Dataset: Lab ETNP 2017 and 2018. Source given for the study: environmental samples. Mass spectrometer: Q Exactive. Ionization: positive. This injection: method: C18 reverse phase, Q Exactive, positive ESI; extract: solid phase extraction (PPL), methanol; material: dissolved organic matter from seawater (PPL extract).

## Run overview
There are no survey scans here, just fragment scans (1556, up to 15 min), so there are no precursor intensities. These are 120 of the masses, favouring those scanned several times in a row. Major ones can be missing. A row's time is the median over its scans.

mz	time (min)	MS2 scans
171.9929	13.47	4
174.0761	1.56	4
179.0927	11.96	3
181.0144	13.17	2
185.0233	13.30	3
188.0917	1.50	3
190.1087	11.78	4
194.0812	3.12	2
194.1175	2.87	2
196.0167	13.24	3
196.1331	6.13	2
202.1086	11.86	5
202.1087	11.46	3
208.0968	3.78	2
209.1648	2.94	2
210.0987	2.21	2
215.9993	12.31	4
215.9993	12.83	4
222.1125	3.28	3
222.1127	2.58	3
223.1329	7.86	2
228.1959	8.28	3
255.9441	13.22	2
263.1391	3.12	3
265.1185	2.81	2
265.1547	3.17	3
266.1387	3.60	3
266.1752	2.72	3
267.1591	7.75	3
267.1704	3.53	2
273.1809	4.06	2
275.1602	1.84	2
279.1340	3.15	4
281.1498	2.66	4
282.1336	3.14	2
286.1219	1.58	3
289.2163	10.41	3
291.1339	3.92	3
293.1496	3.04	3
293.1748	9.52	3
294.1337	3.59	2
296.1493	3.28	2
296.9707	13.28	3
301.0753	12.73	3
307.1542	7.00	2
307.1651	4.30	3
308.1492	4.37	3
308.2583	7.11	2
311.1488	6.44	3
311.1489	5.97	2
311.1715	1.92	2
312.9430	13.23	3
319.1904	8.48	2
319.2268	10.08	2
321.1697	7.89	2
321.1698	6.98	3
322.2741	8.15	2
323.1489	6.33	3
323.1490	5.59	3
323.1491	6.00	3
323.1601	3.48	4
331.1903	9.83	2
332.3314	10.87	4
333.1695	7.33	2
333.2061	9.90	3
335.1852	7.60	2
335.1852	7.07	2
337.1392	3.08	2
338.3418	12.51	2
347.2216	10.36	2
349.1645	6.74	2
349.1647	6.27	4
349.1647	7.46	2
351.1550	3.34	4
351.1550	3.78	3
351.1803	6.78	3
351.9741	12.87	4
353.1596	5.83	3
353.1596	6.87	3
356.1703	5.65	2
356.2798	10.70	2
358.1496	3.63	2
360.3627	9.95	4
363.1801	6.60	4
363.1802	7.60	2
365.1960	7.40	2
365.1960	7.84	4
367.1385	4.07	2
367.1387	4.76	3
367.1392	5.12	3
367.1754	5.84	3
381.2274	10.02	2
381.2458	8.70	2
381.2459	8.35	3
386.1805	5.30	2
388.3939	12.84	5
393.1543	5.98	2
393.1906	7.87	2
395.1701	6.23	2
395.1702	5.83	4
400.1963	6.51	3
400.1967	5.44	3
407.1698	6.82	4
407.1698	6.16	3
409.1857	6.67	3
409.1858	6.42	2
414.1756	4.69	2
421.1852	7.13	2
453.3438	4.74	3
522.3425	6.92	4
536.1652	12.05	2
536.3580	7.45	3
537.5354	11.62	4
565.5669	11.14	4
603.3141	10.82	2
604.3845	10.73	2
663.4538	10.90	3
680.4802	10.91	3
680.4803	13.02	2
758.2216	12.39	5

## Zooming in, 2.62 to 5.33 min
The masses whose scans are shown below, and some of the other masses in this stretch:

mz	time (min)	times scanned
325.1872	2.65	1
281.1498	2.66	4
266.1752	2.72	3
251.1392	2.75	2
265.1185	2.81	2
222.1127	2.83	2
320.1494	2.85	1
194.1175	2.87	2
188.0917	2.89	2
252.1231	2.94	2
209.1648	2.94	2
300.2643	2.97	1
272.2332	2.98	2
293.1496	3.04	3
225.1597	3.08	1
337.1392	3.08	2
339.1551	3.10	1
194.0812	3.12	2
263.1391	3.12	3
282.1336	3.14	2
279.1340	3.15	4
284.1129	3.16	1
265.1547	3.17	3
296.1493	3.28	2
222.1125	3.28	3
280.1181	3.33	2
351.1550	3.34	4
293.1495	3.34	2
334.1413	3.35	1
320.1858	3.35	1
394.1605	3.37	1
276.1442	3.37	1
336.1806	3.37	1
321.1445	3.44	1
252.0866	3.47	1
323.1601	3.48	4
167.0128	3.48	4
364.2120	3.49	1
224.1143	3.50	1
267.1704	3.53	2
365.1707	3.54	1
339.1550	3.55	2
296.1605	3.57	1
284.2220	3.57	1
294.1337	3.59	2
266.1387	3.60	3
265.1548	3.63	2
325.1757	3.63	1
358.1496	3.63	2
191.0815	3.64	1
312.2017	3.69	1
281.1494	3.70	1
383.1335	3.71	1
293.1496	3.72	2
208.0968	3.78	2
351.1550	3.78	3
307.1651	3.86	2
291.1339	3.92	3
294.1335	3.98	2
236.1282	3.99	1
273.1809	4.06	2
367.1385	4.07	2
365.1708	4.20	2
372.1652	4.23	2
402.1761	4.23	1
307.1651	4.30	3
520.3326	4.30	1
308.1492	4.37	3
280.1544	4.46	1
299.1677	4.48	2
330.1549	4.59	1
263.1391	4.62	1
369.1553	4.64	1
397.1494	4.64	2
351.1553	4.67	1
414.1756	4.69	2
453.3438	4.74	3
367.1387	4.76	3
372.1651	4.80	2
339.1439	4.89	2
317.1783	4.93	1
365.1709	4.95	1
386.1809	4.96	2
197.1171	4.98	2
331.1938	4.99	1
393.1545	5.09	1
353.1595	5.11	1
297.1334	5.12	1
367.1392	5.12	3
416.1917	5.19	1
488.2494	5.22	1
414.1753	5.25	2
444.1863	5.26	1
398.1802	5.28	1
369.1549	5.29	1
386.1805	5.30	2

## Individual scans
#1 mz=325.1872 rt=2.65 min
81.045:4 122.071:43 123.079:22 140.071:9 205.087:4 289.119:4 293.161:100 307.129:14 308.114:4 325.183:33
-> Mass differences fit CH4O to 293.161. By mass alone: 140.071 C7H10NO2+, 122.071 C6H8N3+. Formula candidates: C15H25N4O4+ 0.41. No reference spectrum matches.

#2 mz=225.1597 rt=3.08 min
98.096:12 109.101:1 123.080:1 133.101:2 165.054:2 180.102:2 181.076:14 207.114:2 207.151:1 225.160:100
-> The ion is C12H21N2O2+. This scan alone may not settle the call.

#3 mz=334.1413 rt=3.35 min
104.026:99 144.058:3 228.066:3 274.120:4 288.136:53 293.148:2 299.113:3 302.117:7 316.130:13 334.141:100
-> Reads as metal adduct ion. (p = 0.54)

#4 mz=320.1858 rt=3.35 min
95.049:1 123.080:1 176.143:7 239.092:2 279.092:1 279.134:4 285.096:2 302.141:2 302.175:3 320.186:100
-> C18H26NO4+; most likely C18H25NO4 as [M+H]+. No structure assigned. (p = 0.77).
Annotated peaks:
  95.049 C6H7O+
  123.080 C8H11O+
  176.143 C12H18N+
  302.175 C18H24NO3+ (H2O lost)
  320.186 C18H26NO4+ precursor

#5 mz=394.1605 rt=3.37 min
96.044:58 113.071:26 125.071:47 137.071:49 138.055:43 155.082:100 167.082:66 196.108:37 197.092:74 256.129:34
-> Best ion formula, uncertain: C18H24N3O7+. (p = 0.60).
Annotated peaks:
  96.044 C5H6NO+
  113.071 C5H9N2O+
  125.071 C6H9N2O+
  137.071 C7H9N2O+
  138.055 C7H8NO2+
  155.082 C7H11N2O2+
  167.082 C8H11N2O2+
  196.108 C9H14N3O2+
  197.092 C9H13N2O3+
  256.129 C11H18N3O4+

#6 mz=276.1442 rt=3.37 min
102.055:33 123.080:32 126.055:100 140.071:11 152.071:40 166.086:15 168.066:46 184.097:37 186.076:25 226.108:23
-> The ion is C12H22NO6+. This scan alone may not settle the call. (p = 0.97).
Annotated peaks:
  123.080 C8H11O+
  166.086 C9H12NO2+
  184.097 C9H14NO3+ (C3H8O3 lost)
  186.076 C8H12NO4+ (C4H10O2 lost)
  226.108 C11H16NO4+

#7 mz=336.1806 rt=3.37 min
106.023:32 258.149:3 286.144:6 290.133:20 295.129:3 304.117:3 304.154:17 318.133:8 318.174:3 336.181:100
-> C18H26NO5+; most likely C18H25NO5 as [M+H]+. No structure assigned.

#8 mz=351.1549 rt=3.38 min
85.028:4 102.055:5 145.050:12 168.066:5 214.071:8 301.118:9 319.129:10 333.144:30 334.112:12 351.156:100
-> The ion is C17H23N2O6+. (p = 0.91).
Annotated peaks:
  85.028 C4H5O2+
  102.055 C4H8NO2+
  145.050 C6H9O4+
  168.066 C8H10NO3+
  214.071 C9H12NO5+
  301.118 C16H17N2O4+
  319.129 C16H19N2O5+ (CH4O lost)
  333.144 C17H21N2O5+ (H2O lost)
  351.156 C17H23N2O6+ precursor

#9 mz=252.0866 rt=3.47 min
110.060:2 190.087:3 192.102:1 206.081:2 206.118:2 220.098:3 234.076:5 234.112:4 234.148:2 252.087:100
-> Mass differences fit H2O to 234.076, CH2O2 to 206.081. By mass alone: 110.060 C6H8NO+. No formula scored well. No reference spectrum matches.

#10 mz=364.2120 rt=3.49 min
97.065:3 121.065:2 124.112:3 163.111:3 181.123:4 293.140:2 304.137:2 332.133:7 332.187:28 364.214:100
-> C20H30NO5+; most likely C20H29NO5 as [M+H]+. No structure assigned.

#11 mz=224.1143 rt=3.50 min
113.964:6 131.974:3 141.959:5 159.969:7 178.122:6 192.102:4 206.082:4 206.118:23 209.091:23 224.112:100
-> No formula scored well. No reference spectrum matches.

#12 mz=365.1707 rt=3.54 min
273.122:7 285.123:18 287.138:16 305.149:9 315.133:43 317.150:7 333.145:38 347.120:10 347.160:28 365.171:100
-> The ion is C18H25N2O6+. (p = 0.91).
Annotated peaks:
  273.122 C12H19NO6+•
  285.123 C16H17N2O3+
  315.133 C17H19N2O4+
  317.150 C17H21N2O4+ (CH4O2 lost)
  333.145 C17H21N2O5+ (CH4O lost)
  347.160 C18H23N2O5+ (H2O lost)
  365.171 C18H25N2O6+ precursor

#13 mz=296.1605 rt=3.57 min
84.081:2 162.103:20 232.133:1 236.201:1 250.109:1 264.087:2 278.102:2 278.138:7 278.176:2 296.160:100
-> C14H22N3O4+; most likely C14H21N3O4 as [M+H]+. No structure assigned. This scan alone may not settle the call. (p = 0.75).
Annotated peaks:
  84.081 C5H10N+
  162.103 C9H12N3+
  296.160 C14H22N3O4+ precursor
Structure candidates for C14H21N3O4 [M+H]+, most likely first:
  Cc1cc2nc(N)n(CC(O)C(O)C(O)CO)c2cc1C (in silico), p=0.17
  not listed, p=0.83

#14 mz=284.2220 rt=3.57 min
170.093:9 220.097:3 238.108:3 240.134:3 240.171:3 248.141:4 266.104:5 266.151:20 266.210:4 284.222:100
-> The ion is C16H30NO3+. This scan alone may not settle the call.

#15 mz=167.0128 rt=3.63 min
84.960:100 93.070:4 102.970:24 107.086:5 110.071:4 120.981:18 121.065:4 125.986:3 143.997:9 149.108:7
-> Reads as inorganic or metal-containing ion. (p = 0.80)

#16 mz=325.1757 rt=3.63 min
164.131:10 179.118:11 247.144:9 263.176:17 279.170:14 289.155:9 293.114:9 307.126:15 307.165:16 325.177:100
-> Likely calcium adduct ion: CaC10H29N4O5+. (p = 0.59)

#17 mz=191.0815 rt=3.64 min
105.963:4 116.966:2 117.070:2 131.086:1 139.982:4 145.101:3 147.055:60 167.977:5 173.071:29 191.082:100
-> C10H11N2O2+; most likely C10H10N2O2 as [M+H]+. No structure assigned. (p = 0.89).
Annotated peaks:
  147.055 C8H7N2O+ (C2H4O lost)
  173.071 C10H9N2O+ (H2O lost)
  191.082 C10H11N2O2+ precursor
Structure candidates for C10H10N2O2 [M+H]+, most likely first:
  3-(2-Hydroxyethyl)quinazolin-4(3H)-one, O=c1c2ccccc2ncn1CCO, p=0.10
  2-[(1S)-1-hydroxyethyl]-1H-quinazolin-4-one, CC(O)c1nc(O)c2ccccc2n1, p=0.05
  not listed, p=0.85

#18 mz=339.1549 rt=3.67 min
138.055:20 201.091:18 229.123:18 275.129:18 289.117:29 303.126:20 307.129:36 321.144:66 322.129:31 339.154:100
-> Best ion formula, uncertain: C16H23N2O6+. (p = 0.80).
Annotated peaks:
  138.055 C7H8NO2+
  201.091 C13H13O2+
  229.123 C15H17O2+
  307.129 C15H19N2O5+ (CH4O lost)
  322.129 C16H20NO6+ (NH3 lost)
  339.154 C16H23N2O6+ precursor
Structure candidates for C16H22N2O6 [M+H]+, most likely first:
  Pyriferine b, C=C1CCC(OC)C(=O)C1=C(O)C1(C)NC(=O)CCC(N)C(=O)O1, p=0.10
  not listed, p=0.90

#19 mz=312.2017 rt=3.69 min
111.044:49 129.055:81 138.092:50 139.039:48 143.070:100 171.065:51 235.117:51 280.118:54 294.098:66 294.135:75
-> The ion is C13H30NO7+. This scan alone may not settle the call.

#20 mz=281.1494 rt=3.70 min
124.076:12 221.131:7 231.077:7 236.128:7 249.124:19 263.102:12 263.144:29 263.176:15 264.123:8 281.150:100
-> Best ion formula, uncertain: C14H21N2O4+. (p = 0.88).
Annotated peaks:
  124.076 C7H10NO+
  236.128 C13H18NO3+ (CH3NO lost)
  249.124 C13H17N2O3+ (CH4O lost)
  264.123 C14H18NO4+ (NH3 lost)
  281.150 C14H21N2O4+ precursor

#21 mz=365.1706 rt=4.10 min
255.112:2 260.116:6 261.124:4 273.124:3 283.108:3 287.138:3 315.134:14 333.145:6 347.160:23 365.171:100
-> The ion is C18H25N2O6+. (p = 0.98).
Annotated peaks:
  255.112 C15H15N2O2+
  260.116 C14H16N2O3+•
  261.124 C14H17N2O3+
  273.124 C15H17N2O3+ (C3H8O3 lost)
  283.108 C16H15N2O3+
  287.138 C16H19N2O3+ (C2H6O3 lost)
  315.134 C17H19N2O4+
  333.145 C17H21N2O5+ (CH4O lost)
  347.160 C18H23N2O5+ (H2O lost)
  365.171 C18H25N2O6+ precursor

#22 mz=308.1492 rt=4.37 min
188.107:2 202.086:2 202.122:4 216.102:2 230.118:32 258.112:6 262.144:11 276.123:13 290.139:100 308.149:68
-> C16H22NO5+; most likely C16H21NO5 as [M+H]+. No structure assigned. (p = 0.98).
Annotated peaks:
  230.118 C14H16NO2+ (C2H6O3 lost)
  258.112 C15H16NO3+
  262.144 C15H20NO3+ (CH2O2 lost)
  276.123 C15H18NO4+ (CH4O lost)
  290.139 C16H20NO4+ (H2O lost)
  308.149 C16H22NO5+ precursor

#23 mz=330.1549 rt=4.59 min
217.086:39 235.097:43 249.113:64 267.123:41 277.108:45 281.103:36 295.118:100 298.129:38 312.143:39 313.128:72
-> The ion is C15H24NO7+. (p = 1.00).
Annotated peaks:
  217.086 C13H13O3+
  235.097 C13H15O4+
  249.113 C14H17O4+
  267.123 C14H19O5+ (CH5NO2 lost)
  277.108 C15H17O5+ (2 H2O + NH3 lost)
  295.118 C15H19O6+ (H2O + NH3 lost)
  298.129 C14H20NO6+ (CH4O lost)
  313.128 C15H21O7+ (NH3 lost)

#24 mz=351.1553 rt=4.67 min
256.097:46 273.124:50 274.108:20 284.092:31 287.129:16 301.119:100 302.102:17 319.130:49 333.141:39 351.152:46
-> C17H23N2O6+; most likely C17H22N2O6 as [M+H]+. No structure assigned. (p = 0.71).
Annotated peaks:
  256.097 C15H14NO3+
  273.124 C15H17N2O3+ (C2H6O3 lost)
  274.108 C15H16NO4+ (C2H7NO2 lost)
  284.092 C16H14NO4+
  301.119 C16H17N2O4+
  302.102 C16H16NO5+
  319.130 C16H19N2O5+ (CH4O lost)
  351.152 C17H23N2O6+ precursor

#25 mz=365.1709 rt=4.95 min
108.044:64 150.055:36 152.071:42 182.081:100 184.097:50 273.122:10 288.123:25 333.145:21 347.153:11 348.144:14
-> Best ion formula, uncertain: C18H25N2O6+. This spectrum alone may not be enough to confirm it. (p = 0.53).
Annotated peaks:
  108.044 C6H6NO+
  150.055 C8H8NO2+
  152.071 C8H10NO2+
  182.081 C9H12NO3+
  184.097 C9H14NO3+
  273.122 C12H19NO6+•
  288.123 C16H18NO4+ (C2H7NO2 lost)
  333.145 C17H21N2O5+ (CH4O lost)
  348.144 C18H22NO6+ (NH3 lost)

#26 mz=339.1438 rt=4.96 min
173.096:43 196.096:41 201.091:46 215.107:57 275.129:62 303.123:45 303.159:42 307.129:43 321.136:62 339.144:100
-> C17H23O7+; most likely C17H22O7 as [M+H]+. No structure assigned. (p = 0.93).
Annotated peaks:
  173.096 C12H13O+
  201.091 C13H13O2+
  215.107 C14H15O2+
  275.129 C16H19O4+ (CH2O2 + H2O lost)
  303.123 C17H19O5+ (2 H2O lost)
  339.144 C17H23O7+ precursor

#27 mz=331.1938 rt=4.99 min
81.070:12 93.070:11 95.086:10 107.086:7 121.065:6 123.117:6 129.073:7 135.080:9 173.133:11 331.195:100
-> By mass alone: 173.133 C13H17+, 123.117 C9H15+, 121.065 C8H9O+, 107.086 C8H11+, 95.086 C7H11+, 93.070 C7H9+, 81.070 C6H9+. No formula scored well. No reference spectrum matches.

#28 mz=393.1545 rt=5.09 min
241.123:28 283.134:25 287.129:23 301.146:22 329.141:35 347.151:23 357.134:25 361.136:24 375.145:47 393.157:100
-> C20H25O8+; most likely C20H24O8 as [M+H]+. No structure assigned. (p = 0.87).
Annotated peaks:
  241.123 C16H17O2+
  283.134 C18H19O3+
  287.129 C17H19O4+
  357.134 C20H21O6+ (2 H2O lost)
  375.145 C20H23O7+ (H2O lost)
  393.157 C20H25O8+ precursor

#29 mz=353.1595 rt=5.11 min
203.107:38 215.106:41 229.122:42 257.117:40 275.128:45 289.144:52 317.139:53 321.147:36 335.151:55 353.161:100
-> Best ion formula, uncertain: C18H25O7+. (p = 0.60).
Annotated peaks:
  203.107 C13H15O2+
  215.106 C14H15O2+
  229.122 C15H17O2+
  257.117 C16H17O3+
  275.128 C16H19O4+ (C2H6O3 lost)
  289.144 C17H21O4+ (CH2O2 + H2O lost)
  317.139 C18H21O5+ (2 H2O lost)
  353.161 C18H25O7+ precursor

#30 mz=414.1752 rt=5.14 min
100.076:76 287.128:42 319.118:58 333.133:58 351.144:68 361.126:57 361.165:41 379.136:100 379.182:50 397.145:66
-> The ion is C19H28NO9+. (p = 0.98).
Annotated peaks:
  287.128 C17H19O4+
  319.118 C17H19O6+
  333.133 C18H21O6+
  351.144 C18H23O7+ (CH5NO2 lost)

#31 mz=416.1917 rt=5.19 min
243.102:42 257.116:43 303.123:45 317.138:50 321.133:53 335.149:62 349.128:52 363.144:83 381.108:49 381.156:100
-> C19H30NO9+; most likely C19H26O9 as [M+NH4]+. No structure assigned. (p = 0.86).
Annotated peaks:
  257.116 C16H17O3+
  303.123 C17H19O5+
  317.138 C18H21O5+
  321.133 C17H21O6+
  335.149 C18H23O6+
  349.128 C18H21O7+
  363.144 C19H23O7+ (2 H2O + NH3 lost)

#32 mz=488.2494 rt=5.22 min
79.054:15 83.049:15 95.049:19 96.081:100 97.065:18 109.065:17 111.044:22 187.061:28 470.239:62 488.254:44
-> The ion is C23H38NO10+. This scan alone may not settle the call. (p = 0.96).
Annotated peaks:
  79.054 C6H7+
  83.049 C5H7O+
  95.049 C6H7O+
  96.081 C6H10N+
  97.065 C6H9O+
  109.065 C7H9O+
  111.044 C6H7O2+
  187.061 C8H11O5+
  470.239 C23H36NO9+ (H2O lost)
  488.254 C23H38NO10+ precursor

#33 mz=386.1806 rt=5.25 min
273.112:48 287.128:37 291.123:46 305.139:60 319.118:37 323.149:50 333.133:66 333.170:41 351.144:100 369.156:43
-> C18H28NO8+; most likely C18H24O8 as [M+NH4]+. No structure assigned. (p = 0.96).
Annotated peaks:
  273.112 C16H17O4+
  287.128 C17H19O4+
  291.123 C16H19O5+
  305.139 C17H21O5+
  319.118 C17H19O6+
  323.149 C17H23O6+ (CH5NO2 lost)
  333.133 C18H21O6+ (2 H2O + NH3 lost)
  351.144 C18H23O7+ (H2O + NH3 lost)

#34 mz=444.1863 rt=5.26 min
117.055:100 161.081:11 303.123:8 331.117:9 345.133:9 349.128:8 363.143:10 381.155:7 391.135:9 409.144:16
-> C20H30NO10+; most likely C20H26O10 as [M+NH4]+. No structure assigned. (p = 0.75).
Annotated peaks:
  117.055 C5H9O3+
  161.081 C7H13O4+
  303.123 C17H19O5+
  331.117 C18H19O6+
  345.133 C19H21O6+
  349.128 C18H21O7+
  381.155 C19H25O8+ (CH5NO2 lost)

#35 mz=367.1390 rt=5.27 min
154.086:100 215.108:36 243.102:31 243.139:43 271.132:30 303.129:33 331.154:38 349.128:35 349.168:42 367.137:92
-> C18H23O8+; most likely C18H22O8 as [M+H]+. No structure assigned. (p = 0.82).
Annotated peaks:
  215.108 C14H15O2+
  243.102 C15H15O3+
  243.139 C16H19O2+
  271.132 C17H19O3+ (CH4O5 lost)
  349.128 C18H21O7+ (H2O lost)
  367.137 C18H23O8+ precursor

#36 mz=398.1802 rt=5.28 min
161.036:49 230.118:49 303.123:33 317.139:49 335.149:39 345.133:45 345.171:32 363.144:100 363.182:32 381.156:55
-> The ion is C19H28NO8+. This scan alone may not settle the call. (p = 0.93).
Annotated peaks:
  230.118 C14H16NO2+
  303.123 C17H19O5+
  317.139 C18H21O5+
  335.149 C18H23O6+ (CH5NO2 lost)
  345.133 C19H21O6+ (2 H2O + NH3 lost)
  363.144 C19H23O7+ (H2O + NH3 lost)
  381.156 C19H25O8+ (NH3 lost)

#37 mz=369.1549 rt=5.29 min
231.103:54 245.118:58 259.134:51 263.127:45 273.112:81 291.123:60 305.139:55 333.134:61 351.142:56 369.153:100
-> Appears at about the same time as scan 33, and the two masses fit one molecule, C18H24O8, as [M+NH4]+ there and [M+H]+ here. That would make the ion C18H25O8+.
Annotated peaks:
  245.118 C15H17O3+
  259.134 C16H19O3+
  263.127 C15H19O4+
  273.112 C16H17O4+
  291.123 C16H19O5+ (C2H6O3 lost)
  305.139 C17H21O5+ (CH2O2 + H2O lost)
  333.134 C18H21O6+ (2 H2O lost)
  369.153 C18H25O8+ precursor

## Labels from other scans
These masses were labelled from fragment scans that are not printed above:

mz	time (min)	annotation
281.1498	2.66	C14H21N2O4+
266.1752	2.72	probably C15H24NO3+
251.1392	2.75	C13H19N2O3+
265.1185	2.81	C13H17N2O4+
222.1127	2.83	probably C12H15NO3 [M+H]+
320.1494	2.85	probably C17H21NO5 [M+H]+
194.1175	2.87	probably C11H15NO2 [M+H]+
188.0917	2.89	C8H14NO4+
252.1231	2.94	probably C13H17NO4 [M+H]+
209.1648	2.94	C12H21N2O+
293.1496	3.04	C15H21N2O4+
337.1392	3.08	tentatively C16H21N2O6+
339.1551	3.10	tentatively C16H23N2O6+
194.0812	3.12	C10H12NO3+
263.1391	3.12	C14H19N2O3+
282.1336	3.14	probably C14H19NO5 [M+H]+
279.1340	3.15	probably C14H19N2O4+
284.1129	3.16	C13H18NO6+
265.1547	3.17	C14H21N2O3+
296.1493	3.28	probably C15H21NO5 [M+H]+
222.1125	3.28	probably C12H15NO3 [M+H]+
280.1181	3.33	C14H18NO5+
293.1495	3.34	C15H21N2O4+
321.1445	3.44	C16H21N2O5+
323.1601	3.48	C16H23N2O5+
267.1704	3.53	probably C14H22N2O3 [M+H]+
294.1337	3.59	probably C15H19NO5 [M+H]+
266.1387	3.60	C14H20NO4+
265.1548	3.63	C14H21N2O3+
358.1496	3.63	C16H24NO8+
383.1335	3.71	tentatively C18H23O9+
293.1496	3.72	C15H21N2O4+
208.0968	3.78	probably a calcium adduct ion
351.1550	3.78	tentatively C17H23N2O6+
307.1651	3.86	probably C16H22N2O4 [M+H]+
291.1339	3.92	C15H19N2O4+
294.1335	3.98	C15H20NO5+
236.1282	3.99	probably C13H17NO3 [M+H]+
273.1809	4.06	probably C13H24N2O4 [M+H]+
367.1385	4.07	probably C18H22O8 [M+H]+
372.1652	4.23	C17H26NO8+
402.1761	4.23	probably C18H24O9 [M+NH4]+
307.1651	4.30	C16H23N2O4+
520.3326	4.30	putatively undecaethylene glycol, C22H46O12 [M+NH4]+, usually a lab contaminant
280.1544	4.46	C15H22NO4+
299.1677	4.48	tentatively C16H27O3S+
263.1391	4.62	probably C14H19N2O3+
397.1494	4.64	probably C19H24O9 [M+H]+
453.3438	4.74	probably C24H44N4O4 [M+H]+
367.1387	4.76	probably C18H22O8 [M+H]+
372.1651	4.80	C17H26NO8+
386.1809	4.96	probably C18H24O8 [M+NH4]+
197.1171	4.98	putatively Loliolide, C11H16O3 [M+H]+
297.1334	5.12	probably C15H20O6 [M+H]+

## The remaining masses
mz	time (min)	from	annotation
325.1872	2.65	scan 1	unknown
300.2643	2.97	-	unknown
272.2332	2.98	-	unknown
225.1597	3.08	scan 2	probably C12H21N2O2+
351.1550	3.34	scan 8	C17H23N2O6+
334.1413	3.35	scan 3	probably a metal adduct ion
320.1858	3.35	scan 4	probably C18H25NO4 [M+H]+
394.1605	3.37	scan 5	tentatively C18H24N3O7+
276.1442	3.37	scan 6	probably C12H22NO6+
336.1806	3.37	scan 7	probably C18H25NO5 [M+H]+
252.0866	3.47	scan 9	unknown
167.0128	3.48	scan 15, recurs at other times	probably an inorganic or metal-containing ion (perhaps background, or a peak's tail)
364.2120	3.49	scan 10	probably C20H29NO5 [M+H]+
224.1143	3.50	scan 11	unknown
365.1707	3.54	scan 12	C18H25N2O6+
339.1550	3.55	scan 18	tentatively C16H23N2O6+
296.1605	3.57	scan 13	probably C14H21N3O4 [M+H]+
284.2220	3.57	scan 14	probably C16H30NO3+
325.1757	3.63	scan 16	probably a calcium adduct ion
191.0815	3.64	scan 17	probably C10H10N2O2 [M+H]+
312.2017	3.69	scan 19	probably C13H30NO7+
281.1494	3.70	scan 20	tentatively C14H21N2O4+
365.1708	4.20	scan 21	C18H25N2O6+
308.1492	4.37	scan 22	probably C16H21NO5 [M+H]+
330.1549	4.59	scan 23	C15H24NO7+
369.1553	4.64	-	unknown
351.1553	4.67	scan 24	probably C17H22N2O6 [M+H]+
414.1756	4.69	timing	probably [M+NH4]+ of the molecule that gives 397.1494 (C19H24O9)
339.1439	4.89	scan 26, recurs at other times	probably C17H22O7 [M+H]+ (perhaps background, or a peak's tail)
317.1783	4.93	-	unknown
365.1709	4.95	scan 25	tentatively C18H25N2O6+
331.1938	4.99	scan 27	unknown
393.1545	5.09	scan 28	probably C20H24O8 [M+H]+
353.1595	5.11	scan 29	tentatively C18H25O7+
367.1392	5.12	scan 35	probably C18H22O8 [M+H]+
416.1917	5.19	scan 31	probably C19H26O9 [M+NH4]+
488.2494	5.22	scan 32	probably C23H38NO10+
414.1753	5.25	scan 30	C19H28NO9+
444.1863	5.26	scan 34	probably C20H26O10 [M+NH4]+
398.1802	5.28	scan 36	probably C19H28NO8+
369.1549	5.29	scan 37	probably C18H24O8 [M+H]+
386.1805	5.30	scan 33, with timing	probably [M+NH4]+ of the molecule that gives 369.1549 (C18H24O8)

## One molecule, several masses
- At 4.64 min, 2 masses probably come from one molecule, C19H24O9: 397.1494 [M+H]+ and 414.1756 [M+NH4]+.
- At 5.29 min, 2 masses probably come from one molecule, C18H24O8: 369.1549 [M+H]+ and 386.1805 [M+NH4]+.